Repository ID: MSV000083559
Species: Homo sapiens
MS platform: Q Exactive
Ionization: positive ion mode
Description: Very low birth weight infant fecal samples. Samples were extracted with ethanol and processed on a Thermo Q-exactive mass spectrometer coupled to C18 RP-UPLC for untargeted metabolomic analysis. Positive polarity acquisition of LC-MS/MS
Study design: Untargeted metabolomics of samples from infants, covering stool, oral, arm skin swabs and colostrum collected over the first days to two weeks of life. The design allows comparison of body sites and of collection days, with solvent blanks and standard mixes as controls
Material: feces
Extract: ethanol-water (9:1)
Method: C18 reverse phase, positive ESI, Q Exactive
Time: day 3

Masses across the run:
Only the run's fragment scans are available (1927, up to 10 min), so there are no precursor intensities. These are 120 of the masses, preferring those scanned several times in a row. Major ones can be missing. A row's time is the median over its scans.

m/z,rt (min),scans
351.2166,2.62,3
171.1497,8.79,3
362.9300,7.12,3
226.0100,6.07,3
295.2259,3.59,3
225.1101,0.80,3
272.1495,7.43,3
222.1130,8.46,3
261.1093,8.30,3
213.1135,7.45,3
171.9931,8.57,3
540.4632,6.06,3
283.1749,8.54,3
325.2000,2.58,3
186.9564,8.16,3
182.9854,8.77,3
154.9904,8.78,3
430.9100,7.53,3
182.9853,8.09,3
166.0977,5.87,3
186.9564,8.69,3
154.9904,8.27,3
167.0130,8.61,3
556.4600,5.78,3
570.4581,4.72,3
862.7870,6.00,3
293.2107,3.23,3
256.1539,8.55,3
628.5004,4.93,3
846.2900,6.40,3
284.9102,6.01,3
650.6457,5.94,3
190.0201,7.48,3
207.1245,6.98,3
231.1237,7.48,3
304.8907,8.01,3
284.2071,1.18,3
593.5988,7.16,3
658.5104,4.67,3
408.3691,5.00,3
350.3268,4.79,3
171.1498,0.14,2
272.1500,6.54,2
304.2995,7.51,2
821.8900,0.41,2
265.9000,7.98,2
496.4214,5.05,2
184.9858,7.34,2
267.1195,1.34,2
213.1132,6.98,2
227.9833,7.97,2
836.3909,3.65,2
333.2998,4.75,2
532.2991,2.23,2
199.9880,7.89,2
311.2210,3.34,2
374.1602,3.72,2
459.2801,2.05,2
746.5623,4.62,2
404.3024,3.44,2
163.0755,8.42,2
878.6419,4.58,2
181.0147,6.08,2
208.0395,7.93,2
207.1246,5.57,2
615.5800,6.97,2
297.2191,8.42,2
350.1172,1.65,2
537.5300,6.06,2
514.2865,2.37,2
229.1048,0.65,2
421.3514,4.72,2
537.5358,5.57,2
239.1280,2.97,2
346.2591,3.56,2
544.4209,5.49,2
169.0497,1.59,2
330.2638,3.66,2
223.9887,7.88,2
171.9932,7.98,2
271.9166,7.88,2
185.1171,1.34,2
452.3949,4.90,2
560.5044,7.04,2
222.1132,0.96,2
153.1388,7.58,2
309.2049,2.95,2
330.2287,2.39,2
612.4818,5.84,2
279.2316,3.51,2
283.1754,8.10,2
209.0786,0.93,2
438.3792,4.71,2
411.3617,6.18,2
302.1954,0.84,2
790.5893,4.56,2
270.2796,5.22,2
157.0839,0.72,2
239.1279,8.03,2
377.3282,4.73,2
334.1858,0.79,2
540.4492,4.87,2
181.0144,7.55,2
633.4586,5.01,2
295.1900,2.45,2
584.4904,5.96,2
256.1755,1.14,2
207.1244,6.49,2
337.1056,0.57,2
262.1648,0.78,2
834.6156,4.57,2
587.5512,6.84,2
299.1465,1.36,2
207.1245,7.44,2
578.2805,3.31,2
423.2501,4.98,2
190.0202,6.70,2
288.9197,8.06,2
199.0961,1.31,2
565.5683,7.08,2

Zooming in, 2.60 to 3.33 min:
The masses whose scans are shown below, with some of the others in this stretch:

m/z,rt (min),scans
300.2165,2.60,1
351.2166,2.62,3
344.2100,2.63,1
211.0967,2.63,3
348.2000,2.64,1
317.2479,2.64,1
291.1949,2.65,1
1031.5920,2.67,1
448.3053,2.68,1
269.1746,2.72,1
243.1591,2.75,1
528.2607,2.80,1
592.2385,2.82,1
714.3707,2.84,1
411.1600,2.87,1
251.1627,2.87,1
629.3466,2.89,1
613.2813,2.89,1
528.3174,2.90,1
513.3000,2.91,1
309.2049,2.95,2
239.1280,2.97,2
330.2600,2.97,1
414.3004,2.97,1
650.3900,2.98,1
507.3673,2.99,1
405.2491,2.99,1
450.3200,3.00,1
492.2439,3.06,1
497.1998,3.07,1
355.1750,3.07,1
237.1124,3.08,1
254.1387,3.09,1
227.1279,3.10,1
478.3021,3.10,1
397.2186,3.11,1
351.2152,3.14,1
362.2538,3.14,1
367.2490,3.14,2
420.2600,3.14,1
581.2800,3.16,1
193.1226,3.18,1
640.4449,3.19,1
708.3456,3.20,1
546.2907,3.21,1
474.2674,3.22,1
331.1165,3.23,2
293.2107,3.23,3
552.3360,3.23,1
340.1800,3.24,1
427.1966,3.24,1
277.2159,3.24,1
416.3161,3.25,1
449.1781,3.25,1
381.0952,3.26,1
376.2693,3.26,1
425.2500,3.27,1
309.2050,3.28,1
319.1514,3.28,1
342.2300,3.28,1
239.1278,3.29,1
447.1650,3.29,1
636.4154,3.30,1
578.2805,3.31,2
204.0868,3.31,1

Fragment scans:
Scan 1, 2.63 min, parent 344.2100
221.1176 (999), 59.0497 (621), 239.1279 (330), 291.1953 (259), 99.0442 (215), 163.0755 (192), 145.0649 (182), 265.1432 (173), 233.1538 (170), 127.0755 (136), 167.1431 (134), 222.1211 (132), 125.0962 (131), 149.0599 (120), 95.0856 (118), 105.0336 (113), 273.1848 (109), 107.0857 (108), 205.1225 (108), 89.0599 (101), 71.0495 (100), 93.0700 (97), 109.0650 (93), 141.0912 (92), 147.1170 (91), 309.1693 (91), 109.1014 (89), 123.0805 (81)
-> Fragments with one fitting formula: 147.1170 C11H15+, 109.1014 C8H13+, 107.0857 C8H11+, 95.0856 C7H11+, 93.0700 C7H9+, 89.0599 C4H9O2+, 71.0495 C4H7O+, 59.0497 C3H7O+. No formula scored well. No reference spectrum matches.

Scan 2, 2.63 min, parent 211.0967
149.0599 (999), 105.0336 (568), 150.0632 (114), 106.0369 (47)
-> [M+H]+ of C11H14O4; a weak lead is 2-(2-Hydroxyethoxy)ethyl benzoate, O=C(OCCOCCO)c1ccccc1 or something close to it. Class: Benzene and substituted derivatives.
Annotated peaks:
  149.0599 C9H9O2+ loss of C2H6O2
  105.0336 C7H5O+
Possible structures for C11H14O4 [M+H]+ (probability):
  0.44 2-(2-Hydroxyethoxy)ethyl benzoate, O=C(OCCOCCO)c1ccccc1
  0.56 none of these

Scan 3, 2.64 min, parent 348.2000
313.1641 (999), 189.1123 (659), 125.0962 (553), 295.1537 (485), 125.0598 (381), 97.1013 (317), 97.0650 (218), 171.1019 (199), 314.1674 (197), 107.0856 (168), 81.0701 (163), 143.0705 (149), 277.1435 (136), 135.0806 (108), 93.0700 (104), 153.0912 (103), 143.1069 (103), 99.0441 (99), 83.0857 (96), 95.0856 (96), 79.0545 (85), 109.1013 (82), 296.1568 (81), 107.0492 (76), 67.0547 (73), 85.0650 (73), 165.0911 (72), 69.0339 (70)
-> Best ion formula, uncertain: C16H30NO7+.
Annotated peaks:
  313.1641 C16H25O6+ loss of H2O + NH3
  295.1537 C16H23O5+ loss of 2 H2O + NH3
  277.1435 C16H21O4+
  189.1123 C9H17O4+
  171.1019 C9H15O3+
  165.0911 C10H13O2+
  153.0912 C9H13O2+
  143.1069 C8H15O2+
  143.0705 C7H11O3+
  135.0806 C9H11O+
  125.0962 C8H13O+
  125.0598 C7H9O2+
  109.1013 C8H13+
  107.0856 C8H11+
  107.0492 C7H7O+
  99.0441 C5H7O2+
  97.1013 C7H13+
  97.0650 C6H9O+
  95.0856 C7H11+
  93.0700 C7H9+
  85.0650 C5H9O+
  83.0857 C6H11+
  81.0701 C6H9+
  79.0545 C6H7+
  69.0339 C4H5O+
  67.0547 C5H7+

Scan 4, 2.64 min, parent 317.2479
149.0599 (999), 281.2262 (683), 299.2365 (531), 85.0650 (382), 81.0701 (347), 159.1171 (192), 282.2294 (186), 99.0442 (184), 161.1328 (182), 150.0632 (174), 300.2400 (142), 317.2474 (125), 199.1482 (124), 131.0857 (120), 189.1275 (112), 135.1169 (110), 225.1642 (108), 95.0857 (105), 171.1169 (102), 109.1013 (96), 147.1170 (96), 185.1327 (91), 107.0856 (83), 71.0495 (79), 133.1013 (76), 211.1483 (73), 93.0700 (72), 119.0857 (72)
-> Ion C21H33O2+, likely [M+H]+ of C21H32O2; structure open.
Annotated peaks:
  317.2474 C21H33O2+ precursor
  299.2365 C21H31O+ loss of H2O
  281.2262 C21H29+ loss of 2 H2O
  199.1482 C15H19+
  189.1275 C13H17O+
  185.1327 C14H17+
  171.1169 C13H15+
  161.1328 C12H17+
  159.1171 C12H15+
  149.0599 C9H9O2+
  147.1170 C11H15+
  135.1169 C10H15+
  133.1013 C10H13+
  131.0857 C10H11+
  119.0857 C9H11+
  109.1013 C8H13+
  107.0856 C8H11+
  99.0442 C5H7O2+
  95.0857 C7H11+
  93.0700 C7H9+
  85.0650 C5H9O+
  81.0701 C6H9+
  71.0495 C4H7O+
Possible structures for C21H32O2 [M+H]+ (probability):
  0.29 5beta-pregnan-3,20-dione, CC(=O)C1CCC2C3CCC4CC(=O)CCC4(C)C3CCC12C
  0.71 none of these

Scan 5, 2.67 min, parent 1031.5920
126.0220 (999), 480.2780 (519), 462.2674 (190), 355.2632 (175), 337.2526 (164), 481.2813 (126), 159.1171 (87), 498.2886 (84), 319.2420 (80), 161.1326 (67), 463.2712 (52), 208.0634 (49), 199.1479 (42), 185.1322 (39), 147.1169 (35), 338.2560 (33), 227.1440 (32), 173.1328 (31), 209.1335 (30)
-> Ion formula C52H91N2O14S2+; adduct and structure open. Class: Steroids and steroid derivatives.
Annotated peaks:
  462.2674 C26H40NO4S+
  355.2632 C24H35O2+
  199.1479 C15H19+
  161.1326 C12H17+
  159.1171 C12H15+
  126.0220 C2H8NO3S+

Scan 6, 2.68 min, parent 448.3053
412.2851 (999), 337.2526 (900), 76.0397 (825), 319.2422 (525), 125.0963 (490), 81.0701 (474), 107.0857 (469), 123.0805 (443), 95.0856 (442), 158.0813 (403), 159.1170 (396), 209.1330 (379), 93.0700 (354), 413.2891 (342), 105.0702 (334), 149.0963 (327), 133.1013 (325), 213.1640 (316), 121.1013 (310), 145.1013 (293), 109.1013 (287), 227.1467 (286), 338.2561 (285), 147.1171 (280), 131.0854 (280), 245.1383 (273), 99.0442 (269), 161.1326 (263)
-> Ion formula C26H42NO5+; adduct and structure open. Class: Steroids and steroid derivatives.
Annotated peaks:
  412.2851 C26H38NO3+ loss of 2 H2O
  337.2526 C24H33O+
  319.2422 C24H31+
  245.1383 C12H21O5+
  213.1640 C16H21+
  209.1330 C16H17+
  161.1326 C12H17+
  159.1170 C12H15+
  158.0813 C7H12NO3+
  149.0963 C10H13O+
  147.1171 C11H15+
  145.1013 C11H13+
  133.1013 C10H13+
  131.0854 C10H11+
  125.0963 C8H13O+
  123.0805 C8H11O+
  121.1013 C9H13+
  109.1013 C8H13+
  107.0857 C8H11+
  105.0702 C8H9+
  99.0442 C5H7O2+
  95.0856 C7H11+
  93.0700 C7H9+
  81.0701 C6H9+
  76.0397 C2H6NO2+

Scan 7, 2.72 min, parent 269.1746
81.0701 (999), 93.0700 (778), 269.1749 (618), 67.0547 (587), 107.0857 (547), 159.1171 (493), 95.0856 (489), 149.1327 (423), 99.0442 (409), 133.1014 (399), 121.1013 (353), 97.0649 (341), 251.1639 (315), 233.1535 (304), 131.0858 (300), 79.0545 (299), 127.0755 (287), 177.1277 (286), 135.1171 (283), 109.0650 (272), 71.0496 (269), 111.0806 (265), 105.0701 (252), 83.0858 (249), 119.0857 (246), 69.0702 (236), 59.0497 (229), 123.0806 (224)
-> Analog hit: FA 18:2;O3 | [M+H-H2O]+ | delta -42.0470 | -C3H6. (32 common, 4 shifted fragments) Ion formula C15H25O4+. The link is tentative.
Annotated peaks:
  269.1749 C15H25O4+ precursor
  251.1639 C15H23O3+ loss of H2O
  233.1535 C15H21O2+ loss of 2 H2O
  177.1277 C12H17O+ loss of C3H8O3
  159.1171 C12H15+
  149.1327 C11H17+
  135.1171 C10H15+
  133.1014 C10H13+
  131.0858 C10H11+
  123.0806 C8H11O+
  121.1013 C9H13+
  119.0857 C9H11+
  111.0806 C7H11O+
  109.0650 C7H9O+
  107.0857 C8H11+
  105.0701 C8H9+
  97.0649 C6H9O+
  95.0856 C7H11+
  93.0700 C7H9+
  83.0858 C6H11+
  81.0701 C6H9+
  79.0545 C6H7+
  69.0702 C5H9+
  67.0547 C5H7+

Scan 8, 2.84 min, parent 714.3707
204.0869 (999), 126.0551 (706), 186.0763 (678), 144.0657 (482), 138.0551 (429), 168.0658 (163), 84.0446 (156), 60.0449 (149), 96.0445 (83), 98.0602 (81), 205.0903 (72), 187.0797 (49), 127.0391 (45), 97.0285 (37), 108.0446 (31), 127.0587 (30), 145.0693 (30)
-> Ion formula C35H56NO14+; adduct and structure open. Class: Steroids and steroid derivatives.
Annotated peaks:
  204.0869 C8H14NO5+
  186.0763 C8H12NO4+
  168.0658 C8H10NO3+
  144.0657 C6H10NO3+
  138.0551 C7H8NO2+
  127.0391 C6H7O3+
  126.0551 C6H8NO2+
  98.0602 C5H8NO+
  96.0445 C5H6NO+
  84.0446 C4H6NO+
  60.0449 C2H6NO+

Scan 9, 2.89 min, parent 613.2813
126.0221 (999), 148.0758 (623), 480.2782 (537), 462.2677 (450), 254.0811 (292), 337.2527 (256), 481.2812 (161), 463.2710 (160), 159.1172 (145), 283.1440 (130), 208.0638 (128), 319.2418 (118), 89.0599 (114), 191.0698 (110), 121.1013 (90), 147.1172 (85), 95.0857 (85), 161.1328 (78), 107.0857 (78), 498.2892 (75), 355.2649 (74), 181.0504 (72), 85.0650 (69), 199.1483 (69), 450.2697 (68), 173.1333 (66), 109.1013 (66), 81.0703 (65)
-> Ion C26H49N2O10S2+, likely [M+NH4]+ of C26H45NO10S2; structure open. Class: Steroids and steroid derivatives.
Annotated peaks:
  480.2782 C22H42NO10+
  462.2677 C22H40NO9+
  355.2649 C24H35O2+
  283.1440 C17H19N2O2+
  254.0811 C15H12NO3+
  208.0638 C7H14NO4S+
  199.1483 C15H19+
  191.0698 C11H11O3+
  181.0504 C9H9O4+
  173.1333 C13H17+
  161.1328 C12H17+
  159.1172 C12H15+
  148.0758 C9H10NO+
  147.1172 C11H15+
  126.0221 C2H8NO3S+
  121.1013 C9H13+
  109.1013 C8H13+
  107.0857 C8H11+
  95.0857 C7H11+
  89.0599 C4H9O2+
  85.0650 C5H9O+
  81.0703 C6H9+
Possible structures for C26H45NO10S2 [M+NH4]+ (probability):
  0.16 CC(CCC(=O)NCCS(=O)(=O)O)C1CCC2C3C(OS(=O)(=O)O)C(O)C4CC(O)CCC4(C)C3CCC12C
  0.84 none of these

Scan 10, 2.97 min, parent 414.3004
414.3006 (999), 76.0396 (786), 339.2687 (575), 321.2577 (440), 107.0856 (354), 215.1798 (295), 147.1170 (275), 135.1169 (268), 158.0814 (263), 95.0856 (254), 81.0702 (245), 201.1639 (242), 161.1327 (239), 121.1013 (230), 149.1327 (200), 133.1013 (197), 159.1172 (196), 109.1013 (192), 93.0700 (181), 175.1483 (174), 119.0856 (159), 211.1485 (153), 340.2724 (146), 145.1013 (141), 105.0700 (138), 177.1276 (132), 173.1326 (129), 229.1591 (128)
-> Ion formula C26H40NO3+; adduct and structure open. Class: Steroids and steroid derivatives. Possibly formed in the source.
Annotated peaks:
  414.3006 C26H40NO3+ precursor
  339.2687 C24H35O+ loss of C2H5NO2
  321.2577 C24H33+ loss of C2H7NO3
  229.1591 C16H21O+
  215.1798 C16H23+
  211.1485 C16H19+
  201.1639 C15H21+
  177.1276 C12H17O+
  175.1483 C13H19+
  173.1326 C13H17+
  161.1327 C12H17+
  159.1172 C12H15+
  158.0814 C7H12NO3+
  149.1327 C11H17+
  147.1170 C11H15+
  145.1013 C11H13+
  135.1169 C10H15+
  133.1013 C10H13+
  121.1013 C9H13+
  119.0856 C9H11+
  109.1013 C8H13+
  107.0856 C8H11+
  105.0700 C8H9+
  95.0856 C7H11+
  93.0700 C7H9+
  81.0702 C6H9+
  76.0396 C2H6NO2+

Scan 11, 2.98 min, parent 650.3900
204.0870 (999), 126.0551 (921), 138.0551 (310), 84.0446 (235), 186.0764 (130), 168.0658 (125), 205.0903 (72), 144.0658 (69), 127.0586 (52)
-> Ion formula C35H56NO10+; adduct and structure open.
Annotated peaks:
  204.0870 C8H14NO5+
  186.0764 C8H12NO4+
  168.0658 C8H10NO3+
  144.0658 C6H10NO3+
  138.0551 C7H8NO2+
  126.0551 C6H8NO2+
  84.0446 C4H6NO+

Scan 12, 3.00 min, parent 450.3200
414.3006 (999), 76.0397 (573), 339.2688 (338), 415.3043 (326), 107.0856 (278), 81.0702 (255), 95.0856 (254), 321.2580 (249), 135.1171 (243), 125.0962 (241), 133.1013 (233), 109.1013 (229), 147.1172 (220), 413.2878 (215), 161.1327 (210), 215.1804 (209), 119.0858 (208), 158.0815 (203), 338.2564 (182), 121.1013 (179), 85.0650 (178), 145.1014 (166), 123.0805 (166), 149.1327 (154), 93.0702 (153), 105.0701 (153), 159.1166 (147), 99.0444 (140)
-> C26H43NO5, [M+H]+: Glycoursodeoxycholic acid or an isomer (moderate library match). CC(CCC(=O)NCC(=O)O)C1CCC2C3C(O)CC4CC(O)CCC4(C)C3CCC12C The isomer glycodeoxycholic acid (CC(CCC(=O)NCC(=O)O)C1CCC2C3CCC4CC(O)CCC4(C)C3CC(O)C12C) fits about as well.
Annotated peaks:
  414.3006 C26H40NO3+ loss of 2 H2O
  339.2688 C24H35O+
  321.2580 C24H33+
  215.1804 C16H23+
  161.1327 C12H17+
  159.1166 C12H15+
  158.0815 C7H12NO3+
  149.1327 C11H17+
  147.1172 C11H15+
  145.1014 C11H13+
  135.1171 C10H15+
  133.1013 C10H13+
  121.1013 C9H13+
  119.0858 C9H11+
  109.1013 C8H13+
  107.0856 C8H11+
  105.0701 C8H9+
  95.0856 C7H11+
  93.0702 C7H9+
  85.0650 C5H9O+
  81.0702 C6H9+
  76.0397 C2H6NO2+

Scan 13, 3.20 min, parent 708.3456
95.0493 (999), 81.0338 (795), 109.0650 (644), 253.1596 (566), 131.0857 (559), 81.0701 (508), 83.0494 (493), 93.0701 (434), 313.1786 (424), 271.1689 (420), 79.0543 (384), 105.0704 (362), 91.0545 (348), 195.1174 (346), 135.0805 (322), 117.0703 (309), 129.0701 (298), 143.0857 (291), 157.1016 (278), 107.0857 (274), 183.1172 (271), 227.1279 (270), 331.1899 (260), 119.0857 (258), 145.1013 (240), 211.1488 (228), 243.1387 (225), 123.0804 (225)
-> Ion C32H54NO16+, likely [M+NH4]+ of C32H50O16; structure open.
Annotated peaks:
  331.1899 C20H27O4+
  313.1786 C20H25O3+
  271.1689 C18H23O2+
  253.1596 C18H21O+
  243.1387 C16H19O2+
  227.1279 C12H19O4+
  211.1488 C16H19+
  195.1174 C15H15+
  183.1172 C14H15+
  157.1016 C12H13+
  145.1013 C11H13+
  143.0857 C11H11+
  135.0805 C9H11O+
  131.0857 C10H11+
  129.0701 C10H9+
  123.0804 C8H11O+
  119.0857 C9H11+
  117.0703 C9H9+
  109.0650 C7H9O+
  107.0857 C8H11+
  105.0704 C8H9+
  95.0493 C6H7O+
  93.0701 C7H9+
  91.0545 C7H7+
  83.0494 C5H7O+
  81.0701 C6H9+
  81.0338 C5H5O+
  79.0543 C6H7+

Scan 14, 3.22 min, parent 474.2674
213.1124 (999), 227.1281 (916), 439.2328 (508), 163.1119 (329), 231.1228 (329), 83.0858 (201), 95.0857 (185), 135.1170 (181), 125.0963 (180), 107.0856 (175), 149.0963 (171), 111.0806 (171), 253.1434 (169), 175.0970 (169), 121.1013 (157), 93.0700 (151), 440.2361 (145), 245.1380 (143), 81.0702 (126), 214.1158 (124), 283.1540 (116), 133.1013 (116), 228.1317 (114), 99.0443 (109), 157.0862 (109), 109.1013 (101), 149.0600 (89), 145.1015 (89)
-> Fragments with one fitting formula: 157.0862 C8H13O3+, 145.1015 C11H13+, 135.1170 C10H15+, 133.1013 C10H13+, 121.1013 C9H13+, 109.1013 C8H13+, 107.0856 C8H11+, 99.0443 C5H7O2+, 95.0857 C7H11+, 93.0700 C7H9+, 83.0858 C6H11+, 81.0702 C6H9+. Tentative formulas, best first: C23H40NO9+, score 0.09. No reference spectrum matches.

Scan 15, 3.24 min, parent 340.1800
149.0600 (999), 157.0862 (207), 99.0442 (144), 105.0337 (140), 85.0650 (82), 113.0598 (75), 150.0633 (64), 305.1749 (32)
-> Fragments with one fitting formula: 85.0650 C5H9O+. No formula scored well. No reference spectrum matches.

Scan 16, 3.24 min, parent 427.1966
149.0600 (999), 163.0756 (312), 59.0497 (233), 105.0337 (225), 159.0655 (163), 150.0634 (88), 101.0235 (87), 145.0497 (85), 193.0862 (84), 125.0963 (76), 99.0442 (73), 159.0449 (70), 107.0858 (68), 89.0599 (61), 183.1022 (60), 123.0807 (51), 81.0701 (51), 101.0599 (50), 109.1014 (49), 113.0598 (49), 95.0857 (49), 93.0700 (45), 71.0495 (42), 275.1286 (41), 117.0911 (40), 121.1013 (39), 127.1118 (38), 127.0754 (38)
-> Tentative formulas, best first: C21H31O9+, score 0.77. Top candidate: [M+H]+ of C21H30O9. If C21H31O9+: peaks explained: 275.1286 C16H19O4+, 193.0862 C11H13O3+, 183.1022 C10H15O3+, 163.0756 C10H11O2+, 159.0655 C7H11O4+, 159.0449 C10H7O2+, 149.0600 C9H9O2+, 145.0497 C6H9O4+, 125.0963 C8H13O+, 123.0807 C8H11O+, 117.0911 C6H13O2+, 113.0598 C6H9O2+, 109.1014 C8H13+, 107.0858 C8H11+, 105.0337 C7H5O+, 101.0599 C5H9O2+, 101.0235 C4H5O3+, 99.0442 C5H7O2+, 95.0857 C7H11+, 93.0700 C7H9+, 89.0599 C4H9O2+, 81.0701 C6H9+, 71.0495 C4H7O+, 59.0497 C3H7O+. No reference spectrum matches.

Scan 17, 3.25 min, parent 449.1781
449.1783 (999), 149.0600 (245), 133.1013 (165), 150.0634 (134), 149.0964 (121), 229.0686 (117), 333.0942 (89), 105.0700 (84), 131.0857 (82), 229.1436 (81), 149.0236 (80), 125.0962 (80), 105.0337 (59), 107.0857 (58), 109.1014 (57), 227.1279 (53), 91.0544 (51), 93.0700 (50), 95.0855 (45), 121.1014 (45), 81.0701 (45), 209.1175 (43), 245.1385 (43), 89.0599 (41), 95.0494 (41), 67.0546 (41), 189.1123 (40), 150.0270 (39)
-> Best ion formula, uncertain: C21H30NaO9+.
Annotated peaks:
  449.1783 C21H30NaO9+ precursor
  333.0942 C15H18NaO7+
  245.1385 C12H21O5+
  229.1436 C12H21O4+
  229.0686 C8H14NaO6+
  227.1279 C12H19O4+
  209.1175 C12H17O3+
  189.1123 C9H17O4+
  149.0964 C10H13O+
  149.0600 C9H9O2+
  149.0236 C8H5O3+
  133.1013 C10H13+
  131.0857 C10H11+
  125.0962 C8H13O+
  121.1014 C9H13+
  109.1014 C8H13+
  107.0857 C8H11+
  105.0700 C8H9+
  105.0337 C7H5O+
  95.0855 C7H11+
  95.0494 C6H7O+
  93.0700 C7H9+
  91.0544 C7H7+
  89.0599 C4H9O2+
  81.0701 C6H9+
  67.0546 C5H7+

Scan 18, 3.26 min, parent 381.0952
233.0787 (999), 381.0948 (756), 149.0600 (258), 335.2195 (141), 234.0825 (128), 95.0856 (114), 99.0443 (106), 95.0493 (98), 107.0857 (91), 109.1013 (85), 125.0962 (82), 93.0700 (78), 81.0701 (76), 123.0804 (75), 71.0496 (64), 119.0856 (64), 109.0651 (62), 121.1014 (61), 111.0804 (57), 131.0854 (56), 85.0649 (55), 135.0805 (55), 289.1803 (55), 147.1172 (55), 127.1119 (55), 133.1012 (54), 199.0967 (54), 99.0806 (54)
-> Best ion formula, uncertain: C19H18NaO7+. A better scan would help confirm this.
Annotated peaks:
  381.0948 C19H18NaO7+ precursor
  233.0787 C11H14NaO4+
  149.0600 C9H9O2+
  147.1172 C11H15+
  135.0805 C9H11O+
  133.1012 C10H13+
  131.0854 C10H11+
  125.0962 C8H13O+
  123.0804 C8H11O+
  121.1014 C9H13+
  119.0856 C9H11+
  111.0804 C7H11O+
  109.1013 C8H13+
  109.0651 C7H9O+
  107.0857 C8H11+
  99.0806 C6H11O+
  99.0443 C5H7O2+
  95.0856 C7H11+
  95.0493 C6H7O+
  93.0700 C7H9+
  85.0649 C5H9O+
  81.0701 C6H9+
  71.0496 C4H7O+

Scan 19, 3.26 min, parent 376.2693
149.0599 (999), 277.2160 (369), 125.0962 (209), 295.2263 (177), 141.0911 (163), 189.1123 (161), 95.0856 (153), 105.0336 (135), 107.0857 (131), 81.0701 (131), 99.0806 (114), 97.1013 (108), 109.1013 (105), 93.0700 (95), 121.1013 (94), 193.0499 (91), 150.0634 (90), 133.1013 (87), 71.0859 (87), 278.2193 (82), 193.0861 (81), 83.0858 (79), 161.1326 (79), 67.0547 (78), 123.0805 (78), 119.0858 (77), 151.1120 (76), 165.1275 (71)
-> Ion C19H38NO6+, likely [M+NH4]+ of C19H34O6; structure open.
Annotated peaks:
  295.2263 C18H31O3+
  277.2160 C18H29O2+
  193.0861 C11H13O3+
  189.1123 C9H17O4+
  165.1275 C11H17O+
  161.1326 C12H17+
  151.1120 C10H15O+
  149.0599 C9H9O2+
  141.0911 C8H13O2+
  133.1013 C10H13+
  125.0962 C8H13O+
  123.0805 C8H11O+
  121.1013 C9H13+
  119.0858 C9H11+
  109.1013 C8H13+
  107.0857 C8H11+
  105.0336 C7H5O+
  99.0806 C6H11O+
  97.1013 C7H13+
  95.0856 C7H11+
  93.0700 C7H9+
  83.0858 C6H11+
  81.0701 C6H9+
  71.0859 C5H11+
  67.0547 C5H7+

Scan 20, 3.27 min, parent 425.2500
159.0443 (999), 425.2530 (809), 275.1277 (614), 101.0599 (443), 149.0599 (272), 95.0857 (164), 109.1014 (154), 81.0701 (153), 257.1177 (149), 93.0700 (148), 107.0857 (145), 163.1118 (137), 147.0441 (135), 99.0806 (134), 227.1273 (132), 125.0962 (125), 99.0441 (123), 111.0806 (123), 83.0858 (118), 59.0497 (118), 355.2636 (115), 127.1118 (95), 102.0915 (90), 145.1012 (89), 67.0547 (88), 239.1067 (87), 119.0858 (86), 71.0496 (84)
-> Best ion formula, uncertain: C21H38NaO7+. A better scan would help confirm this.
Annotated peaks:
  425.2530 C21H38NaO7+ precursor
  227.1273 C12H19O4+
  163.1118 C11H15O+
  159.0443 C10H7O2+
  149.0599 C9H9O2+
  147.0441 C9H7O2+
  145.1012 C11H13+
  127.1118 C8H15O+
  125.0962 C8H13O+
  119.0858 C9H11+
  111.0806 C7H11O+
  109.1014 C8H13+
  107.0857 C8H11+
  101.0599 C5H9O2+
  99.0806 C6H11O+
  99.0441 C5H7O2+
  95.0857 C7H11+
  93.0700 C7H9+
  83.0858 C6H11+
  81.0701 C6H9+
  71.0496 C4H7O+
  67.0547 C5H7+
  59.0497 C3H7O+

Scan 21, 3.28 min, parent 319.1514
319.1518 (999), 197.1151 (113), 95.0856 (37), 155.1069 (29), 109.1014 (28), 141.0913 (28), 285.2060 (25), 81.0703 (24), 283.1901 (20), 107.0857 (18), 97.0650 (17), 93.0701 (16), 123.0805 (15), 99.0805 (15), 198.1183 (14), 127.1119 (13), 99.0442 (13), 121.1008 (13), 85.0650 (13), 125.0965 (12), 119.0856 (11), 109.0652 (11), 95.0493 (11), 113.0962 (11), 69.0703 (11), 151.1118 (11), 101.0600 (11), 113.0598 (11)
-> Ion C16H24NaO5+, likely [M+Na]+ of C16H24O5; structure open. A better scan would help confirm this.
Annotated peaks:
  319.1518 C16H24NaO5+ precursor
  197.1151 C9H18NaO3+
  155.1069 C9H15O2+
  151.1118 C10H15O+
  141.0913 C8H13O2+
  127.1119 C8H15O+
  125.0965 C8H13O+
  123.0805 C8H11O+
  121.1008 C9H13+
  119.0856 C9H11+
  113.0962 C7H13O+
  113.0598 C6H9O2+
  109.1014 C8H13+
  109.0652 C7H9O+
  107.0857 C8H11+
  101.0600 C5H9O2+
  99.0805 C6H11O+
  99.0442 C5H7O2+
  97.0650 C6H9O+
  95.0856 C7H11+
  95.0493 C6H7O+
  93.0701 C7H9+
  85.0650 C5H9O+
  81.0703 C6H9+
  69.0703 C5H9+

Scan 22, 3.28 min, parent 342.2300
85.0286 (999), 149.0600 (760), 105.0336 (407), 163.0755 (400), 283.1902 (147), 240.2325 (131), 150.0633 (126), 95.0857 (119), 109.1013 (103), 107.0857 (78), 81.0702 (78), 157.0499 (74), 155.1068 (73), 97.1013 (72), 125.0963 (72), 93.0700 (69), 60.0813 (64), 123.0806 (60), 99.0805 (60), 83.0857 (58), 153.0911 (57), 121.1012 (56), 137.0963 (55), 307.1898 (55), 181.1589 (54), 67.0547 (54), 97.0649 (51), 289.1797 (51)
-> Best ion formula, uncertain: C18H32NO5+. A better scan would help confirm this.
Annotated peaks:
  307.1898 C18H27O4+ loss of H2O + NH3
  289.1797 C18H25O3+ loss of 2 H2O + NH3
  283.1902 C16H27O4+ loss of C2H5NO
  240.2325 C15H30NO+
  181.1589 C12H21O+
  163.0755 C10H11O2+
  157.0499 C7H9O4+
  155.1068 C9H15O2+
  153.0911 C9H13O2+
  149.0600 C9H9O2+
  137.0963 C9H13O+
  125.0963 C8H13O+
  123.0806 C8H11O+
  121.1012 C9H13+
  109.1013 C8H13+
  107.0857 C8H11+
  105.0336 C7H5O+
  99.0805 C6H11O+
  97.1013 C7H13+
  97.0649 C6H9O+
  95.0857 C7H11+
  93.0700 C7H9+
  85.0286 C4H5O2+
  83.0857 C6H11+
  81.0702 C6H9+
  67.0547 C5H7+
  60.0813 C3H10N+

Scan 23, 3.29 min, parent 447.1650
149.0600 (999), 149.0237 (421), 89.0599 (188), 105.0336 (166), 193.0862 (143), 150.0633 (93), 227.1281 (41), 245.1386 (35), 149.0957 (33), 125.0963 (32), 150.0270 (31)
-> Best ion formula, uncertain: C23H27O9+.
Annotated peaks:
  227.1281 C12H19O4+
  193.0862 C11H13O3+
  149.0600 C9H9O2+
  149.0237 C8H5O3+
  105.0336 C7H5O+
  89.0599 C4H9O2+

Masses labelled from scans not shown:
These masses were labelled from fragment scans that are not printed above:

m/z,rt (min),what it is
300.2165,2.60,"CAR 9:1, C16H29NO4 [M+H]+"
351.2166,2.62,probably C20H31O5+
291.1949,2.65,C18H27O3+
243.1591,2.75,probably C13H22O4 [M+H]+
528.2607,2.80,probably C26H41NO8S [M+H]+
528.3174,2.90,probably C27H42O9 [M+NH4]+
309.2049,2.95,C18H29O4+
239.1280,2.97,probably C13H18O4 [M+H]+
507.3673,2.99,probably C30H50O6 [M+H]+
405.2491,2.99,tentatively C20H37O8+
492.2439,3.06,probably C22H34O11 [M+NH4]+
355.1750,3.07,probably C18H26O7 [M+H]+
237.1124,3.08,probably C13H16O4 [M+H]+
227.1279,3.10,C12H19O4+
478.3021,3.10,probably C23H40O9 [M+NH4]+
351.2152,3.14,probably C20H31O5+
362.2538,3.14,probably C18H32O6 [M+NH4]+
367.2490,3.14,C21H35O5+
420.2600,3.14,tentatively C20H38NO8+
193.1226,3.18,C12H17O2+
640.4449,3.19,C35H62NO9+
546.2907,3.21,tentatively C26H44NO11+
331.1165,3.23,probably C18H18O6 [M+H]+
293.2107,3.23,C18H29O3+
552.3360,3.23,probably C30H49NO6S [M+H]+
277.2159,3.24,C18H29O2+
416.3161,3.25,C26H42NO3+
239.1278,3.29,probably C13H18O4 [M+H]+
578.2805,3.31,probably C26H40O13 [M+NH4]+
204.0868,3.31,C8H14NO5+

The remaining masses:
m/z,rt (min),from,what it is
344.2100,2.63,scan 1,unassigned
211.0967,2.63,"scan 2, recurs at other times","tentatively 2-(2-Hydroxyethoxy)ethyl benzoate or an isomer, C11H14O4 [M+H]+, usually a lab contaminant (perhaps background, or a peak's tail)"
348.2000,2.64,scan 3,tentatively C16H30NO7+
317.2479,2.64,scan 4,probably C21H32O2 [M+H]+
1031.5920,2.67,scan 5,C52H91N2O14S2+
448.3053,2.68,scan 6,C26H42NO5+
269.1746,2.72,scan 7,C15H25O4+
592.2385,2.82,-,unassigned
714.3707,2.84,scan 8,C35H56NO14+
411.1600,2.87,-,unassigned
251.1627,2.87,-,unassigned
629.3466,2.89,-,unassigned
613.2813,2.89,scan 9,probably C26H45NO10S2 [M+NH4]+
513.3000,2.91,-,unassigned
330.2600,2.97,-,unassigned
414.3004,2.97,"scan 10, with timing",probably [M+H-2H2O]+ of the molecule that gives 450.3200 (tentatively Glycoursodeoxycholic acid or an isomer)
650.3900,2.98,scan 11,C35H56NO10+
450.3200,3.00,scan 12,"tentatively Glycoursodeoxycholic acid or an isomer, C26H43NO5 [M+H]+"
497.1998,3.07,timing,probably [M+Na]+ of the molecule that gives 492.2439 (C22H34O11)
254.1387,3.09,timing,probably [M+NH4]+ of the molecule that gives 237.1124 (C13H16O4)
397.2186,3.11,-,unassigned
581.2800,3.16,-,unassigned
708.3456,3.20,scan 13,probably C32H50O16 [M+NH4]+
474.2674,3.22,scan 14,unassigned
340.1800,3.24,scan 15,unassigned
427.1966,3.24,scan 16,unassigned
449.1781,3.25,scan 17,tentatively C21H30NaO9+
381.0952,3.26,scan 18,tentatively C19H18NaO7+
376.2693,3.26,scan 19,probably C19H34O6 [M+NH4]+
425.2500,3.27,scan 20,tentatively C21H38NaO7+
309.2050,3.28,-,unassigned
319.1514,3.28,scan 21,probably C16H24O5 [M+Na]+
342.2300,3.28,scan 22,tentatively C18H32NO5+
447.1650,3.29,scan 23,tentatively C23H27O9+
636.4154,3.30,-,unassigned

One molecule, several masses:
- At 3.00 min, 2 masses probably come from one molecule, tentatively Glycoursodeoxycholic acid or an isomer (C26H43NO5): 450.3200 [M+H]+ and 414.3004 [M+H-2H2O]+.
- At 3.06 min, 2 masses probably come from one molecule, C22H34O11: 492.2439 [M+NH4]+ and 497.1998 [M+Na]+.
- At 3.08 min, 2 masses probably come from one molecule, C13H16O4: 237.1124 [M+H]+ and 254.1387 [M+NH4]+.